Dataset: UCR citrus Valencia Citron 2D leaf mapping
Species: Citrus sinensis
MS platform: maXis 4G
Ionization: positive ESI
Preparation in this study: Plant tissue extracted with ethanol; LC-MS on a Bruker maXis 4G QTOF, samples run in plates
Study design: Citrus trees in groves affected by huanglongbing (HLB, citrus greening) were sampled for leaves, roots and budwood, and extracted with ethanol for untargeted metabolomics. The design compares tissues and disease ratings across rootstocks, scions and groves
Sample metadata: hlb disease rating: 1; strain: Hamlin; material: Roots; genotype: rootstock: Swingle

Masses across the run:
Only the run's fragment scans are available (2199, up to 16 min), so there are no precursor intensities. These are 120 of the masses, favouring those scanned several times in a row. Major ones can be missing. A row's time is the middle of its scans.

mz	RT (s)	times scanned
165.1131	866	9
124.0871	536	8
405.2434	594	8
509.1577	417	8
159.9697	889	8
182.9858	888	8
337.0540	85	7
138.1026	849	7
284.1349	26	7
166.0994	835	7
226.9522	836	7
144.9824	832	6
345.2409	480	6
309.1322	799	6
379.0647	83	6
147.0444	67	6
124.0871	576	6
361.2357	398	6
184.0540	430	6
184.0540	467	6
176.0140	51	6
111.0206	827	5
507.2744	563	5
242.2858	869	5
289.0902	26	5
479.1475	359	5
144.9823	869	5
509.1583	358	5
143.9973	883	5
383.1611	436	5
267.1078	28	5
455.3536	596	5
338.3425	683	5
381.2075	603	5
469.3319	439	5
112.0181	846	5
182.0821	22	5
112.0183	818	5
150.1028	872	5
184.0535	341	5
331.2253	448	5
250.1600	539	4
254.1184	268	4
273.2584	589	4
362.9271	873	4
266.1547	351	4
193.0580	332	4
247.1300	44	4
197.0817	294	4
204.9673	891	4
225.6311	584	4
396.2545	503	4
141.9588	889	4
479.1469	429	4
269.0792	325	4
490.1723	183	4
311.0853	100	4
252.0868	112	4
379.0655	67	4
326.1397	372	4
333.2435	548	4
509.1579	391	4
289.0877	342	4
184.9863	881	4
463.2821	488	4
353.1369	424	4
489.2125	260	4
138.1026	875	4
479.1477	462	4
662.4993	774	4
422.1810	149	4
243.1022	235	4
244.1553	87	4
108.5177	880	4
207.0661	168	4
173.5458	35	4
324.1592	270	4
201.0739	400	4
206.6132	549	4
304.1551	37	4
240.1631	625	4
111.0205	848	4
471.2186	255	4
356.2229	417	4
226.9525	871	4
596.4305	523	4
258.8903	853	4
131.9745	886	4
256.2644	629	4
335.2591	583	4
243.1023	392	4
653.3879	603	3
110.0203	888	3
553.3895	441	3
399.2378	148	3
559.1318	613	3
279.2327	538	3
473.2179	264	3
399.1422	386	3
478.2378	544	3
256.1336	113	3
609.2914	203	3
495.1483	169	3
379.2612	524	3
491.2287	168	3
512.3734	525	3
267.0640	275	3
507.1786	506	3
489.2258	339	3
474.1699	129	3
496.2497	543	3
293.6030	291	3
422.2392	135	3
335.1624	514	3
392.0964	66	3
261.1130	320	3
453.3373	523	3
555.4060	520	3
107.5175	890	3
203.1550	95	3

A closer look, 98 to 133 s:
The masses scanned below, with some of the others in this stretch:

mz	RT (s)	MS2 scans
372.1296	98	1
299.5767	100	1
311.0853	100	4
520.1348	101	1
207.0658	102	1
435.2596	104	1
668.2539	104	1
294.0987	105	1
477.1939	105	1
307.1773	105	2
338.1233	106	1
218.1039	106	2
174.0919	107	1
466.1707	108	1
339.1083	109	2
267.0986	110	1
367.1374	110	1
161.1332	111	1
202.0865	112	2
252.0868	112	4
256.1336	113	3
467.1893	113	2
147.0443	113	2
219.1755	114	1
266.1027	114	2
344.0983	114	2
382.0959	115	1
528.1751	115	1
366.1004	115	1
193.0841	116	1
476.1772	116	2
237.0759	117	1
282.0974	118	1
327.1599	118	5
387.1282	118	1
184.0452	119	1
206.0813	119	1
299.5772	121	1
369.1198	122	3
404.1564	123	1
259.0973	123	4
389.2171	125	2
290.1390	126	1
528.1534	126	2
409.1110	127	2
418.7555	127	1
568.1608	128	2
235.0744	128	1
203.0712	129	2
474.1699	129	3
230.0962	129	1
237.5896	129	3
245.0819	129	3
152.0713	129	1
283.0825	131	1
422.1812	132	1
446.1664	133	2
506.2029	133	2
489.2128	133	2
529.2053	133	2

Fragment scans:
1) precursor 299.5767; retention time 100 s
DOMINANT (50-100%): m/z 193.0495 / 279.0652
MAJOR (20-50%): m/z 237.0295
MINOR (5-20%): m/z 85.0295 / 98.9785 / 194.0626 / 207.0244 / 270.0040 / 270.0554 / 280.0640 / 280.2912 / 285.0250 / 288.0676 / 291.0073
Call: Fragments with one fitting formula: 85.0295 C4H5O2+. No confident formula. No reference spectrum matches.

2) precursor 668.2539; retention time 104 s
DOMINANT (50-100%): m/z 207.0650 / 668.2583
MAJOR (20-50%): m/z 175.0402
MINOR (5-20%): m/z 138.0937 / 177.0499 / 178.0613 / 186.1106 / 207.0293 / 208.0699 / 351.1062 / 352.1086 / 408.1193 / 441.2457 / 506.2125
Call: Ion formula C31H42NO15+; adduct and structure open. A better scan would help confirm this.
Peak assignments: 175.0402 C10H7O3+; 207.0293 C10H7O5+; 207.0650 C11H11O4+; 351.1062 C17H19O8+; 352.1086 C9H22NO13+; 668.2583 C31H42NO15+ precursor

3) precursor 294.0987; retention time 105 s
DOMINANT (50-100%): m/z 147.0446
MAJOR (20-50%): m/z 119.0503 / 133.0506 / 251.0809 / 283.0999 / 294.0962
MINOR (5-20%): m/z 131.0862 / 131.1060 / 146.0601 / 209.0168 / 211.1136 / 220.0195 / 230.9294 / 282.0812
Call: Fragments with one fitting formula: 131.0862 C10H11+. No confident formula. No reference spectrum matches.

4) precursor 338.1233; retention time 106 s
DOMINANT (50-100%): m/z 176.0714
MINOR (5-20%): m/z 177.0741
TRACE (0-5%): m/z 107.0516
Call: Likely formula C16H19NO7 ([M+H]+, ion C16H20NO7+). A better scan would help confirm this.
Chance of each structure for C16H19NO7 [M+H]+: 0.13 Cn1c(=O)cc(OC2OC(CO)C(O)C(O)C2O)c2ccccc21 (in silico); 0.87 not listed
Peak assignments: 176.0714 C10H10NO2+

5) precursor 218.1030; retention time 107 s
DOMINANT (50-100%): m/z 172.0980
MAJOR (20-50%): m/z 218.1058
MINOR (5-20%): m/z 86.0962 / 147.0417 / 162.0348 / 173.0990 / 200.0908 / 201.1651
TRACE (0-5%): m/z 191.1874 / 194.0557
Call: Best ion formula, uncertain: C9H16NO5+. Likely class: Carboxylic acids and derivatives.
Peak assignments: 86.0962 C5H12N+; 172.0980 C8H14NO3+ (CH2O2 lost); 200.0908 C9H14NO4+ (H2O lost)

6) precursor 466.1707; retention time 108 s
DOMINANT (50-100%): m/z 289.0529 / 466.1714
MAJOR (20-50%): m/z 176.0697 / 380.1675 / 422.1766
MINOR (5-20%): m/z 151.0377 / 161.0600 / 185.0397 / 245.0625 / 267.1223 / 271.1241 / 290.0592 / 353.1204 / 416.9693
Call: Best ion formula, uncertain: C22H28NO10+. This ion alone may not settle the call.

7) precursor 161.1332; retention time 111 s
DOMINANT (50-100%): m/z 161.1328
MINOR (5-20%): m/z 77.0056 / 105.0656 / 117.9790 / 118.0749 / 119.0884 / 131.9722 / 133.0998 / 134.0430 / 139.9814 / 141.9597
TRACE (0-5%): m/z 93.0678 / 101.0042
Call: Ion formula C12H17+; adduct and structure open. A better scan would help confirm this.

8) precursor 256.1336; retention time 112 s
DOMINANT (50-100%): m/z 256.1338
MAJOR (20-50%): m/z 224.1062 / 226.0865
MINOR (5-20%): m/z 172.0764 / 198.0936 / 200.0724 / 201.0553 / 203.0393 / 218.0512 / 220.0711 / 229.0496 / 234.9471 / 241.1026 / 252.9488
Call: Likely formula C16H17NO2 ([M+H]+, ion C16H18NO2+).

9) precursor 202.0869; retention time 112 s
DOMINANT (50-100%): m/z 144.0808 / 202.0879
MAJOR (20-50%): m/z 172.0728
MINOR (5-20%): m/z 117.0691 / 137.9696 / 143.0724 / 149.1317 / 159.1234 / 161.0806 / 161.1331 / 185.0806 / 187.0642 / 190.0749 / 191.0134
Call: Best ion formula, uncertain: C12H12NO2+.
Chance of each structure for C12H11NO2 [M+H]+: 0.15 2,3-dihydro-8-methoxyfuro(2,3-b)quinoline, COc1cccc2cc3c(nc12)OCC3; 0.03 2-(1,3-benzodioxol-5-yl)-4-methyl-1H-pyrrole, Cc1c[nH]c(-c2ccc3c(c2)OCO3)c1; 0.82 not listed
Peak assignments: 117.0691 C9H9+ (C3H3NO2 lost); 144.0808 C10H10N+ (C2H2O2 lost); 202.0879 C12H12NO2+ precursor

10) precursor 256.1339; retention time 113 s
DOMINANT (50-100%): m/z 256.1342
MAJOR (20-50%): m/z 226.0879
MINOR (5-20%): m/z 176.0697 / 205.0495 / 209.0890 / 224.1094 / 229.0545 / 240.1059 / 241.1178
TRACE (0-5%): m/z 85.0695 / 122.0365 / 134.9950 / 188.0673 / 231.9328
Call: Best ion formula, uncertain: C16H18NO2+.

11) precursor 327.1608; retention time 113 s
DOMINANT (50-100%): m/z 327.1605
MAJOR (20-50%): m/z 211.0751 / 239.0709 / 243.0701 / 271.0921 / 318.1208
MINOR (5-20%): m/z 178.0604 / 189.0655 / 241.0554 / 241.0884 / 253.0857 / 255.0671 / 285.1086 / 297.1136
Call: Best ion formula, uncertain: C20H23O4+. Much of the strong signal is not assigned to this ion.

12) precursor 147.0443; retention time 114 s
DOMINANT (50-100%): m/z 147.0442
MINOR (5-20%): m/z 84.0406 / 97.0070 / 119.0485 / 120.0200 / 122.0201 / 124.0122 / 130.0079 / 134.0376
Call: Best ion formula, uncertain: C9H7O2+.

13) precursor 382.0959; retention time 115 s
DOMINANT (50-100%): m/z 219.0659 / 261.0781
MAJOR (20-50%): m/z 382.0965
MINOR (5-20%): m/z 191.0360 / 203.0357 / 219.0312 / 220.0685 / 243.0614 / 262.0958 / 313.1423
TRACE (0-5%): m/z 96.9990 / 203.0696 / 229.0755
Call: Best ion formula, uncertain: C17H20NO7S+.
Peak assignments: 191.0360 C7H11O4S+; 203.0696 C12H11O3+; 219.0312 C8H11O5S+; 219.0659 C12H11O4+; 382.0965 C17H20NO7S+ precursor

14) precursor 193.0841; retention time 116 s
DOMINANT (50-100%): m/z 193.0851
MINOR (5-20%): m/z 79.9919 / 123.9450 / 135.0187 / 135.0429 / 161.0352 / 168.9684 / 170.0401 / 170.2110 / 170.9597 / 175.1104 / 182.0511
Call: Best ion formula, uncertain: C11H13O3+. A better scan would help confirm this.

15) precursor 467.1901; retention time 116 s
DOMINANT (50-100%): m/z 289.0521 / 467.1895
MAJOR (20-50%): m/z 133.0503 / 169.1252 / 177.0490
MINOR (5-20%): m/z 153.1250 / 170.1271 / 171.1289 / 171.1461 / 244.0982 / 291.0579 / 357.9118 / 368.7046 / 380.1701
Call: Best ion formula, uncertain: C21H32NaO10+. This ion alone may not settle the call.

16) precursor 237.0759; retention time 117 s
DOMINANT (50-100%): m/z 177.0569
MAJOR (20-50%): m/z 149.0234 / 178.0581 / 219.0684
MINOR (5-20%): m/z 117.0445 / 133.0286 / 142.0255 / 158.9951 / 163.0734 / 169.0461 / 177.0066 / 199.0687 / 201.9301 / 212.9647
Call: Best ion formula, uncertain: C12H13O5+. Much of the strong signal is not assigned to this ion.

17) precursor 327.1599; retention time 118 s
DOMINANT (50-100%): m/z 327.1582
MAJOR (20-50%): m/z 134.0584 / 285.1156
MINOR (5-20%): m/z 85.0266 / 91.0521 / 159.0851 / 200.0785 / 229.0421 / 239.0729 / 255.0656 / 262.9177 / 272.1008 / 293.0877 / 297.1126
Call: No confident formula. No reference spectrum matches.

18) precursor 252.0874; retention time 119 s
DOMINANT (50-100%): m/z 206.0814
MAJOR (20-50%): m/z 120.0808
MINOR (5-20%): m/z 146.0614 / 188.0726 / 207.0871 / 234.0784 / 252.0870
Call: [M+H]+ of C12H13NO5, probably n-carboxyacetyl-d-phenylalanine, O=C(O)CC(=O)NC(Cc1ccccc1)C(=O)O. Likely class: Carboxylic acids and derivatives.
Chance of each structure for C12H13NO5 [M+H]+: 0.74 n-carboxyacetyl-d-phenylalanine, O=C(O)CC(=O)NC(Cc1ccccc1)C(=O)O; 0.26 not listed
Peak assignments: 120.0808 C8H10N+ phenylalanine immonium; 146.0614 C9H8NO+; 206.0814 C11H12NO3+ (CH2O2 lost); 234.0784 C12H12NO4+ (H2O lost); 252.0870 C12H14NO5+ precursor

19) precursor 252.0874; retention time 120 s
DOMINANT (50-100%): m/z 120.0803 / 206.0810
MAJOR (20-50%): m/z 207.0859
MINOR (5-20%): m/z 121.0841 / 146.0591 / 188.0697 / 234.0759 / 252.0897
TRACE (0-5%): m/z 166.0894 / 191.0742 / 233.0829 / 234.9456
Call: [M+H]+ of C12H13NO5, probably n-carboxyacetyl-d-phenylalanine, O=C(O)CC(=O)NC(Cc1ccccc1)C(=O)O. Likely class: Carboxylic acids and derivatives.
Chance of each structure for C12H13NO5 [M+H]+: 0.72 n-carboxyacetyl-d-phenylalanine, O=C(O)CC(=O)NC(Cc1ccccc1)C(=O)O; 0.28 not listed
Peak assignments: 120.0803 C8H10N+ phenylalanine immonium; 146.0591 C9H8NO+; 188.0697 C11H10NO2+ (CH2O2 + H2O lost); 206.0810 C11H12NO3+ (CH2O2 lost); 234.0759 C12H12NO4+ (H2O lost); 252.0897 C12H14NO5+ precursor

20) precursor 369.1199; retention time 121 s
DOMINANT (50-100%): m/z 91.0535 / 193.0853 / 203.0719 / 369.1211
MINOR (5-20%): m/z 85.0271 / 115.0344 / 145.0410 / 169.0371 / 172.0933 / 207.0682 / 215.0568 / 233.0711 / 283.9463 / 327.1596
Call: Likely formula C17H20O9 ([M+H]+, ion C17H21O9+). A better scan would help confirm this.
Peak assignments: 85.0271 C4H5O2+; 91.0535 C7H7+; 193.0853 C11H13O3+; 203.0719 C12H11O3+; 215.0568 C9H11O6+; 369.1211 C17H21O9+ precursor

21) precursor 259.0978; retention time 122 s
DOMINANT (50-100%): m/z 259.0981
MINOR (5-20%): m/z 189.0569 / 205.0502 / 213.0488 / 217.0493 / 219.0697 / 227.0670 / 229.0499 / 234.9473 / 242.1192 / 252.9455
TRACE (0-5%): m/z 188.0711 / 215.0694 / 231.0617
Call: Best ion formula, uncertain: C15H15O4+.

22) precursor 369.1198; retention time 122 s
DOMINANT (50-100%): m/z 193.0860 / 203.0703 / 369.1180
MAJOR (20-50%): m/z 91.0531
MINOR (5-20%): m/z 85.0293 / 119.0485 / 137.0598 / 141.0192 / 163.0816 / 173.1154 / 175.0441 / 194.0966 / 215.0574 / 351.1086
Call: Best ion formula, uncertain: C17H21O9+. A better scan would help confirm this.
Peak assignments: 85.0293 C4H5O2+; 91.0531 C7H7+; 119.0485 C8H7O+; 137.0598 C8H9O2+; 141.0192 C6H5O4+; 193.0860 C11H13O3+; 203.0703 C12H11O3+; 351.1086 C17H19O8+ (H2O lost); 369.1180 C17H21O9+ precursor

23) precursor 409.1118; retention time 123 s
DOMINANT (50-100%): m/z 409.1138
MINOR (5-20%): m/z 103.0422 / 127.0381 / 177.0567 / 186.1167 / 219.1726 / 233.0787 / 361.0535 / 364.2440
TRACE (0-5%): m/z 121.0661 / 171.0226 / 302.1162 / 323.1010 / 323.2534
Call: Best ion formula, uncertain: C17H22NaO10+. This ion alone may not settle the call.

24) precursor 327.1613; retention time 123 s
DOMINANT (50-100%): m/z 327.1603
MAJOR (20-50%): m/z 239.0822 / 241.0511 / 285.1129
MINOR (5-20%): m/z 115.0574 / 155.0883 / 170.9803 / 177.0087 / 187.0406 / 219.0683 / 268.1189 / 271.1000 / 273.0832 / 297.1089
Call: Best ion formula, uncertain: C20H23O4+. A better scan would help confirm this.

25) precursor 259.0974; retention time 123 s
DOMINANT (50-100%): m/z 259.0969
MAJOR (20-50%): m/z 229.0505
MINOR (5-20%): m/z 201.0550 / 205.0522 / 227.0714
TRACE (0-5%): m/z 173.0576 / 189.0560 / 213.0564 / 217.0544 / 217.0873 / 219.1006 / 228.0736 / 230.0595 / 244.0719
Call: Likely formula C15H14O4 ([M+H]+, ion C15H15O4+).
Chance of each structure for C15H14O4 [M+H]+: 0.24 Xanthoxyletin, COc1c2c(cc3oc(=O)ccc13)OC(C)(C)C=C2; 0.07 5-Methoxyseselin, COc1cc2c(c3oc(=O)ccc13)C=CC(C)(C)O2; 0.69 not listed
Peak assignments: 189.0560 C11H9O3+ (C4H6O lost); 201.0550 C12H9O3+ (C3H6O lost); 213.0564 C13H9O3+ (C2H6O lost); 217.0873 C13H13O3+ (C2H2O lost); 227.0714 C14H11O3+ (CH4O lost); 229.0505 C13H9O4+ (C2H6 lost); 259.0969 C15H15O4+ precursor

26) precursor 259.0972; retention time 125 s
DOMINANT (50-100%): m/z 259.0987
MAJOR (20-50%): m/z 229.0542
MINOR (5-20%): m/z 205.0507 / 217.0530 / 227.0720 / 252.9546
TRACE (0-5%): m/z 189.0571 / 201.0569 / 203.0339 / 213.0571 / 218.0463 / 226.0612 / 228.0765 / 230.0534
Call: Ion formula C15H15O4+; adduct and structure open. A better scan would help confirm this.

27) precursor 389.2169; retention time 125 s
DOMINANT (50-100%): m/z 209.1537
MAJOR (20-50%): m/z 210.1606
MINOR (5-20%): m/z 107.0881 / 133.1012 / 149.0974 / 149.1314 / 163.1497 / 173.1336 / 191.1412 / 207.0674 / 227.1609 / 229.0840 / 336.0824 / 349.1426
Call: Likely formula C19H32O8 ([M+H]+, ion C19H33O8+). A better scan would help confirm this.
Chance of each structure for C19H32O8 [M+H]+: 0.15 icariside B5, CC1=CC(=O)CC(C)(C)C1(O)CCC(C)OC1OC(CO)C(O)C(O)C1O; 0.06 Ascleposide E, CC(=O)CCC1C2(C)COC1(C)CC(OC1OC(CO)C(O)C(O)C1O)C2; 0.04 5a,6a-Epoxy-7E-megastigmene-3a,9e-diol 3-glucoside, CC(O)C=CC12OC1(C)CC(OC1OC(CO)C(O)C(O)C1O)CC2(C)C; 0.75 not listed
Peak assignments: 133.1012 C10H13+; 149.0974 C10H13O+; 149.1314 C11H17+; 163.1497 C12H19+; 173.1336 C13H17+; 209.1537 C13H21O2+

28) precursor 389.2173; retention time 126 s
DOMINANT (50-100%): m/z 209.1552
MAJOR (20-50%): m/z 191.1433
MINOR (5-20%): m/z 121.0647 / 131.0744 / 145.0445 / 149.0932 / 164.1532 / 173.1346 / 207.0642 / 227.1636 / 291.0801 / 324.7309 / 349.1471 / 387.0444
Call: Likely formula C19H32O8 ([M+H]+, ion C19H33O8+).
Chance of each structure for C19H32O8 [M+H]+: 0.18 icariside B5, CC1=CC(=O)CC(C)(C)C1(O)CCC(C)OC1OC(CO)C(O)C(O)C1O; 0.07 Ascleposide E, CC(=O)CCC1C2(C)COC1(C)CC(OC1OC(CO)C(O)C(O)C1O)C2; 0.05 5a,6a-Epoxy-7E-megastigmene-3a,9e-diol 3-glucoside, CC(O)C=CC12OC1(C)CC(OC1OC(CO)C(O)C(O)C1O)CC2(C)C; 0.70 not listed
Peak assignments: 121.0647 C8H9O+; 191.1433 C13H19O+; 207.0642 C11H11O4+; 209.1552 C13H21O2+; 227.1636 C13H23O3+

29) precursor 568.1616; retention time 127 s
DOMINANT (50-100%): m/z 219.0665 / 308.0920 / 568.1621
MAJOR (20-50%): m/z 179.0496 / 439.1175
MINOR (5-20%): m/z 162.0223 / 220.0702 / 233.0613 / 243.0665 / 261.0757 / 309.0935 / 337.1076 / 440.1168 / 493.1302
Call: Likely formula C24H29N3O11S ([M+H]+, ion C24H30N3O11S+). Likely class: Carboxylic acids and derivatives.
Chance of each structure for C24H29N3O11S [M+H]+: 0.10 COc1cc2oc(=O)ccc2cc1C(SCC(NC(=O)CCC(N)C(=O)O)C(=O)NCC(=O)O)C(O)C(C)=O; 0.09 CC1(C)Oc2cc(O)c3ccc(=O)oc3c2C(SCC(NC(=O)CCC(N)C(=O)O)C(=O)NCC(=O)O)C1O (in silico); 0.03 CC1(C)Oc2c(O)cc3ccc(=O)oc3c2C(SCC(NC(=O)CCC(N)C(=O)O)C(=O)NCC(=O)O)C1O (in silico); 0.78 not listed
Peak assignments: 162.0223 C5H8NO3S+; 219.0665 C12H11O4+; 439.1175 C19H23N2O8S+; 493.1302 C22H25N2O9S+ (C2H5NO2 lost); 568.1621 C24H30N3O11S+ precursor

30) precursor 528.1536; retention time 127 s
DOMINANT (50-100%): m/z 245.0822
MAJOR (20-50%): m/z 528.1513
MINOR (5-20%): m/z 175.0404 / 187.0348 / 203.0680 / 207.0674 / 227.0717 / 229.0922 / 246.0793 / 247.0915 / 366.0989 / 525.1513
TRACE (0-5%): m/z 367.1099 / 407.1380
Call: Likely formula C23H29NO11S ([M+H]+, ion C23H30NO11S+).
Chance of each structure for C23H29NO11S [M+H]+: 0.20 CC1(C)Oc2ccc3ccc(=O)oc3c2C(SCC(N)C(=O)O)C1OC1OC(CO)C(O)C(O)C1O (in silico); 0.80 not listed
Peak assignments: 175.0404 C10H7O3+; 207.0674 C8H15O4S+; 227.0717 C14H11O3+; 229.0922 C7H17O8+; 246.0793 C10H16NO4S+; 407.1380 C17H27O9S+; 528.1513 C23H30NO11S+ precursor

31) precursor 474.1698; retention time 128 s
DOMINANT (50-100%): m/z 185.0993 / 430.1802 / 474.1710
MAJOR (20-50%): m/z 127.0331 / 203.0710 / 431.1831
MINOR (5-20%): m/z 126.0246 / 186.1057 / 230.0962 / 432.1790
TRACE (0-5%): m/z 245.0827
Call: Losses from the precursor: CO2 to 430.1802. Formula candidates: C23H28N3O6S+ 0.12. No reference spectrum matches.

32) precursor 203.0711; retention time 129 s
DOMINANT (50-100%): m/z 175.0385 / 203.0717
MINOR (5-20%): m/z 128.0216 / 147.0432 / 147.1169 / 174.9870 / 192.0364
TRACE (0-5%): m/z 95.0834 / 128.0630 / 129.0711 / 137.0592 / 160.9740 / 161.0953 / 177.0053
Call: Likely formula C12H10O3 ([M+H]+, ion C12H11O3+). Likely class: Coumarins and derivatives. A better scan would help confirm this.
Chance of each structure for C12H10O3 [M+H]+: 0.31 7-hydroxy-8-prop-2-enylchromen-2-one, C=CCc1c(O)ccc2ccc(=O)oc12; 0.06 8-methyl-8,9-dihydrofuro[2,3-h]chromen-2-one, CC1Cc2c(ccc3ccc(=O)oc23)O1; 0.04 6-hydroxy-5-prop-2-enylchromen-4-one, C=CCc1c(O)ccc2occc(=O)c12; 0.04 6-hydroxy-5-prop-2-enylchromen-2-one, C=CCc1c(O)ccc2oc(=O)ccc12; 0.04 7-allyloxycoumarin, C=CCOc1ccc2ccc(=O)oc2c1; 0.51 not listed
Peak assignments: 129.0711 C10H9+ (C2H2O3 lost); 137.0592 C8H9O2+ (C4H2O lost); 147.0432 C9H7O2+ (C3H4O lost); 175.0385 C10H7O3+ (C2H4 lost); 203.0717 C12H11O3+ precursor

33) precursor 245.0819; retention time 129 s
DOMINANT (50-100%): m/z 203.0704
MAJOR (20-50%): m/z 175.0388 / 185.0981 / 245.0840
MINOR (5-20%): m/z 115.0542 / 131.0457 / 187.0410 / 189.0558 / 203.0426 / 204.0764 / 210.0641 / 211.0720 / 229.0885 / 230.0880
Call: Best ion formula, uncertain: C14H13O4+. Likely class: Coumarins and derivatives.
Chance of each structure for C14H14O5 [M+H-H2O]+: 0.25 Khellactone, CC1(C)Oc2ccc3ccc(=O)oc3c2C(O)C1O; 0.75 not listed
Peak assignments: 115.0542 C9H7+; 175.0388 C10H7O3+ (C4H6O lost); 189.0558 C11H9O3+ (C3H4O lost); 203.0704 C12H11O3+ (C2H2O lost); 245.0840 C14H13O4+ precursor

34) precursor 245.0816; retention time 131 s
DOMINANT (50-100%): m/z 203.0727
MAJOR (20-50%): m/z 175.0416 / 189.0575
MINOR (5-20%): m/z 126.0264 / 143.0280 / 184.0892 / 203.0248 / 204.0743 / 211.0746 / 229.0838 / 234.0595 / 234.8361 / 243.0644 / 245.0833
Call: Best ion formula, uncertain: C14H13O4+. May be an in-source fragment. Much of the strong signal is not assigned to this ion.

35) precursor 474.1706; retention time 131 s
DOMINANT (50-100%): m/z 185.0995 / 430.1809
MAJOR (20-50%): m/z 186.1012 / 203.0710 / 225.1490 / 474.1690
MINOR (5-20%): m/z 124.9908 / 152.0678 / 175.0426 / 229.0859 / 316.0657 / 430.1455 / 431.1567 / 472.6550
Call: Losses from the precursor: CO2 to 430.1809. No confident formula. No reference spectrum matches.

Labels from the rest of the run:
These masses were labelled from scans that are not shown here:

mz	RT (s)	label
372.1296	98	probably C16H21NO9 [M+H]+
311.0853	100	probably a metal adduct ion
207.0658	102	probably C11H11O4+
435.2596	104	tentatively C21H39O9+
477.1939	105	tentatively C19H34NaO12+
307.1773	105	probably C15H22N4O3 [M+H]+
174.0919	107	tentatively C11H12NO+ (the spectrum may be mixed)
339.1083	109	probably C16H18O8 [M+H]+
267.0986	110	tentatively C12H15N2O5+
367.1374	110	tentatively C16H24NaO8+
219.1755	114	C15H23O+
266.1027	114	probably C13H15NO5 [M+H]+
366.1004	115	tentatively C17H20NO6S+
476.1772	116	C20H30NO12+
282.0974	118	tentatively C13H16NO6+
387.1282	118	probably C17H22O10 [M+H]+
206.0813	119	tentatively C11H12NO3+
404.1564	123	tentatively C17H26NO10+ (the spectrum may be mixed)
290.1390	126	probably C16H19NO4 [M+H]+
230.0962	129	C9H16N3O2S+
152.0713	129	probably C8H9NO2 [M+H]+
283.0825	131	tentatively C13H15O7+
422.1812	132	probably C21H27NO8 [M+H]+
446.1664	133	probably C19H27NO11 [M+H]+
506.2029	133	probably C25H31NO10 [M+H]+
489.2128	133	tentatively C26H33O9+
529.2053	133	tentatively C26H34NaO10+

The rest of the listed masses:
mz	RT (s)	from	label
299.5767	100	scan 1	unknown
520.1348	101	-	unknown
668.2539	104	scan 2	probably C31H42NO15+
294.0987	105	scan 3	unknown
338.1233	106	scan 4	probably C16H19NO7 [M+H]+
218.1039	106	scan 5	tentatively C9H16NO5+
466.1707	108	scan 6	tentatively C22H28NO10+
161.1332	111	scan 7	probably C12H17+
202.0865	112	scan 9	tentatively C12H12NO2+
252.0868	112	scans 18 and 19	likely n-carboxyacetyl-d-phenylalanine, C12H13NO5 [M+H]+
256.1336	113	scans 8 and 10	probably C16H17NO2 [M+H]+
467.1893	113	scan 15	tentatively C21H32NaO10+
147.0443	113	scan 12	tentatively C9H7O2+
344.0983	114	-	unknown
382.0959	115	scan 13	tentatively C17H20NO7S+
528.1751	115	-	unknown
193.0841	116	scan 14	tentatively C11H13O3+
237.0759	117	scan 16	tentatively C12H13O5+ (the spectrum may be mixed)
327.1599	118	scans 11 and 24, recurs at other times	tentatively C20H23O4+ (the spectrum may be mixed) (perhaps background, or a peak's tail)
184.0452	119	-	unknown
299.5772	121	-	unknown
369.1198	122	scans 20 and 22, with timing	probably [M+H-H2O]+ of the molecule that gives 387.1282 (C17H22O10)
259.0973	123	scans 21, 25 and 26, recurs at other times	probably C15H14O4 [M+H]+ (perhaps background, or a peak's tail)
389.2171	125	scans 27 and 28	probably C19H32O8 [M+H]+
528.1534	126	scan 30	probably C23H29NO11S [M+H]+
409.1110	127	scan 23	tentatively C17H22NaO10+
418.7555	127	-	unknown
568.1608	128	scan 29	probably C24H29N3O11S [M+H]+
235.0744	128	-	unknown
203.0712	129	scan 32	probably C12H10O3 [M+H]+
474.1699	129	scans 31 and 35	unknown
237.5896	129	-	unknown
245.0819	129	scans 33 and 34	tentatively C14H13O4+

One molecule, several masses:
- At 118 s, 2 masses probably come from one molecule, C17H22O10: 387.1282 [M+H]+ and 369.1198 [M+H-H2O]+.